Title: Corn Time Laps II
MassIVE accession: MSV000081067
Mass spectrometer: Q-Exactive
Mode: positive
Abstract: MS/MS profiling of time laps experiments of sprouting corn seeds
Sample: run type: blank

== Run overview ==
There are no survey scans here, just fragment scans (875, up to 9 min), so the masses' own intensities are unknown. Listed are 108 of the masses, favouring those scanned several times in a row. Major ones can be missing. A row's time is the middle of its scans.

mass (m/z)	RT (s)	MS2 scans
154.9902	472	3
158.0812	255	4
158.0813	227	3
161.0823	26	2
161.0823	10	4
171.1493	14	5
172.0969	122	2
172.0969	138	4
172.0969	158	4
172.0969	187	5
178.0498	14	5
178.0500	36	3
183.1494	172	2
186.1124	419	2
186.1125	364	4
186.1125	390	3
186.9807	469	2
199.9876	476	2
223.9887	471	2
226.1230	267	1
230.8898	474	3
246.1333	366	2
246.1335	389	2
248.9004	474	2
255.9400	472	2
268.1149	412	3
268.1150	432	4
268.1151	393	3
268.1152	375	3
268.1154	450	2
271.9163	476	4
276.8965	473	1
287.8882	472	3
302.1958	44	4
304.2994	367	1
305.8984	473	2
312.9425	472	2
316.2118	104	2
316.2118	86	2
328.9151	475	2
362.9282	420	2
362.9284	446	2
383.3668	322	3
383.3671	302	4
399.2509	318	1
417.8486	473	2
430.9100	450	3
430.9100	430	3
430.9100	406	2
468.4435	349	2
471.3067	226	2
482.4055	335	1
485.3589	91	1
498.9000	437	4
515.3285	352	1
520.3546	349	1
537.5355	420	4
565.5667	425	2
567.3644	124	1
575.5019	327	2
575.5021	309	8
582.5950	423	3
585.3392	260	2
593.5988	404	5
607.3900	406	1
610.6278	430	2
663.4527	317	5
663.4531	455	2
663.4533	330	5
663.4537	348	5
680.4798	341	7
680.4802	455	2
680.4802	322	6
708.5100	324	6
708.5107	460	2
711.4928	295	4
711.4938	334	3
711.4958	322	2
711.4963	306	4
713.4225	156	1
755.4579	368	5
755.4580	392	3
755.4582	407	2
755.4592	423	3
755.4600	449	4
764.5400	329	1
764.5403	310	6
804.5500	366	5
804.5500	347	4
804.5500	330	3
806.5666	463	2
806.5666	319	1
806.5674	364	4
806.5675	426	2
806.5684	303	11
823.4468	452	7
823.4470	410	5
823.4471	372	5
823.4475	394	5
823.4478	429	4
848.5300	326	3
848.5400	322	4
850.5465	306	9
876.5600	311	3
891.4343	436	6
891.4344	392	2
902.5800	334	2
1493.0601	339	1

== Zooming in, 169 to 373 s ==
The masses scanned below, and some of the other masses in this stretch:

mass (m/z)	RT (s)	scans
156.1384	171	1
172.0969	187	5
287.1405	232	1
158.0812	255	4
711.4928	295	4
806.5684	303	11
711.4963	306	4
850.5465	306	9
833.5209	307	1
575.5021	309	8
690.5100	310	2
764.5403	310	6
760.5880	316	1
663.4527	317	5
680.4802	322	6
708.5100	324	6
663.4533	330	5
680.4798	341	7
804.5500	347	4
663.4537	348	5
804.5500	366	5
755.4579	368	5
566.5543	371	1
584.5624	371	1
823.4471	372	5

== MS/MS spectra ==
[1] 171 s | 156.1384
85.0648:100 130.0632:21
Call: The ion is C9H18NO+. Confidence 0.99.
Assigned peaks: 85.0648: C5H9O+

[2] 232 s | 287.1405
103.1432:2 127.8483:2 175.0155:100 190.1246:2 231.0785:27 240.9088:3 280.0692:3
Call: C14H24O4P+; most likely C14H23O4P as [M+H]+. No structure assigned. Confidence 0.97.
Assigned peaks: 175.0155: C6H8O4P+; 231.0785: C10H16O4P+

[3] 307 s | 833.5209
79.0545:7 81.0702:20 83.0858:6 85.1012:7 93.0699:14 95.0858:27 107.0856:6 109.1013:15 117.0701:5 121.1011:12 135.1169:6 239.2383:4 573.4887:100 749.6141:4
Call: A weak lead: PI 34:3, C43H77O13P, [M+H]+. Confidence 0.52.
Assigned peaks: 79.0545: C6H7+; 81.0702: C6H9+; 83.0858: C6H11+; 85.1012: C6H13+; 93.0699: C7H9+; 95.0858: C7H11+; 107.0856: C8H11+; 109.1013: C8H13+; 117.0701: C9H9+; 121.1011: C9H13+; 135.1169: C10H15+; 573.4887: C37H65O4+

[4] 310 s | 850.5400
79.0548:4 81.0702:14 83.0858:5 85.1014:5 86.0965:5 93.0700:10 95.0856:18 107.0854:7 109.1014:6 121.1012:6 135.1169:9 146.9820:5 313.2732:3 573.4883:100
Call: Comes out with scan 3, and together they fit one molecule, C43H77O13P, as [M+H]+ there and [M+NH4]+ here. That would make the ion C43H81NO13P+.
Assigned peaks: 79.0548: C6H7+; 81.0702: C6H9+; 83.0858: C6H11+; 85.1014: C6H13+; 93.0700: C7H9+; 95.0856: C7H11+; 107.0854: C8H11+; 109.1014: C8H13+; 121.1012: C9H13+; 135.1169: C10H15+; 573.4883: C37H65O4+

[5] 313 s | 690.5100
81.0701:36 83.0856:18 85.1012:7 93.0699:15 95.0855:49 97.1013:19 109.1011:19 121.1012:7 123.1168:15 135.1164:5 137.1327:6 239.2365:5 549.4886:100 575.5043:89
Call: Lipid: PE 32:1 (C37H72NO8P, [M+H]+).
Assigned peaks: 81.0701: C6H9+; 83.0856: C6H11+; 85.1012: C6H13+; 93.0699: C7H9+; 95.0855: C7H11+; 97.1013: C7H13+; 109.1011: C8H13+; 121.1012: C9H13+; 123.1168: C9H15+; 135.1164: C10H15+; 137.1327: C10H17+; 239.2365: C16H31O+; 549.4886: C35H65O4+

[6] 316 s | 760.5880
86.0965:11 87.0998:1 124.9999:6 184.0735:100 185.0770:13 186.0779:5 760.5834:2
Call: Lipid: PC 34:1 (C42H82NO8P, [M+H]+).
Assigned peaks: 86.0965: C5H12N+; 124.9999: C2H6O4P+; 184.0735: C5H15NO4P+; 760.5834: precursor

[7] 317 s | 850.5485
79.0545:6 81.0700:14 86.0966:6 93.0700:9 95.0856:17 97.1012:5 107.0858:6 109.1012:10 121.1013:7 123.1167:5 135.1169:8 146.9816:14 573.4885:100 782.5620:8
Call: Appears at about the same time as scan 3, and together they fit one molecule, C43H77O13P, as [M+H]+ there and [M+NH4]+ here. The ion is then C43H81NO13P+.
Assigned peaks: 79.0545: C6H7+; 81.0700: C6H9+; 93.0700: C7H9+; 95.0856: C7H11+; 97.1012: C7H13+; 107.0858: C8H11+; 109.1012: C8H13+; 121.1013: C9H13+; 123.1167: C9H15+; 135.1169: C10H15+; 573.4885: C37H65O4+

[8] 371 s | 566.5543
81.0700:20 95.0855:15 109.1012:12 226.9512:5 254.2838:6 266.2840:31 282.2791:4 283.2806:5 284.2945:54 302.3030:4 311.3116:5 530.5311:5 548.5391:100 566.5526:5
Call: The ion is C36H72NO3+. Confidence 1.00.
Assigned peaks: 81.0700: C6H9+; 95.0855: C7H11+; 109.1012: C8H13+; 254.2838: C17H36N+; 266.2840: C18H36N+; 282.2791: C18H36NO+; 284.2945: C18H38NO+; 530.5311: C36H68NO+; 548.5391: C36H70NO2+; 566.5526: precursor

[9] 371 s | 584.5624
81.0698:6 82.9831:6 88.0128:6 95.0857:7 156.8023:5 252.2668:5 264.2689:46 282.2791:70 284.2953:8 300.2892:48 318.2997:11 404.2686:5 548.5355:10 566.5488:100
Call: C36H73NO4, [M+H]+: Cer 36:0;O3 or an isomer (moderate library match).
Assigned peaks: 252.2668: C17H34N+; 264.2689: C18H34N+; 282.2791: C18H36NO+; 284.2953: C18H38NO+; 300.2892: C18H38NO2+; 318.2997: C18H40NO3+; 566.5488: C36H72NO3+

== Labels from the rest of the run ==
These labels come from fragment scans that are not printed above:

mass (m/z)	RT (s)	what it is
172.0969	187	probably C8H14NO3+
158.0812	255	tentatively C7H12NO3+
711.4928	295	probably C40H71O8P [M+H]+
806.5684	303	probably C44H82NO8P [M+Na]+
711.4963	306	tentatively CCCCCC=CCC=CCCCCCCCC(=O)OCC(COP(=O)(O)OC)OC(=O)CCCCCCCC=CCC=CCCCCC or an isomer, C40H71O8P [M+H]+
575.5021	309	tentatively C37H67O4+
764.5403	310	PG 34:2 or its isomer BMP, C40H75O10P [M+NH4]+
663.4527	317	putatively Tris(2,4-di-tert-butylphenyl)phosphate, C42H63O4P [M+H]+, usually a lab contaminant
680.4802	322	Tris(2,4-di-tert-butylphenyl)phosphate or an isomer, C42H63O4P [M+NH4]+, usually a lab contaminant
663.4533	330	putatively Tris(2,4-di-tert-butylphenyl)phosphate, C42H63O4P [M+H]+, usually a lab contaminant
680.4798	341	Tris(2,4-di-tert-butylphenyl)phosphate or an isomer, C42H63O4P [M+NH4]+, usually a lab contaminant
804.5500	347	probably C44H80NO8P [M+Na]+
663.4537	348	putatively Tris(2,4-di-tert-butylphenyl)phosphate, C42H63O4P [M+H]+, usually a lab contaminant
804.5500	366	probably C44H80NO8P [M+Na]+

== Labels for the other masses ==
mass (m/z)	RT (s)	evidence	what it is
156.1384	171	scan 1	C9H18NO+
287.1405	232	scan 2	probably C14H23O4P [M+H]+
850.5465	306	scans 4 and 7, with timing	probably [M+NH4]+ of the molecule that gives 833.5209 (tentatively PI 34:3)
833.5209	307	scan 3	tentatively PI 34:3, C43H77O13P [M+H]+
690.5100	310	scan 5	PE 32:1, C37H72NO8P [M+H]+
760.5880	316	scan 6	PC 34:1, C42H82NO8P [M+H]+
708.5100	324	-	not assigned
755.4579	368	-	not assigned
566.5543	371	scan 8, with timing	probably [M+H-H2O]+ of the molecule that gives 584.5624 (tentatively Cer 36:0;O3 or an isomer)
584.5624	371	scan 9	tentatively Cer 36:0;O3 or an isomer, C36H73NO4 [M+H]+
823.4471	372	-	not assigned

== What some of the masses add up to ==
- At 307 s, 2 masses probably come from one molecule, tentatively PI 34:3 (C43H77O13P): 833.5209 [M+H]+ and 850.5465 [M+NH4]+.
- At 371 s, 2 masses probably come from one molecule, tentatively Cer 36:0;O3 or an isomer (C36H73NO4): 584.5624 [M+H]+ and 566.5543 [M+H-H2O]+.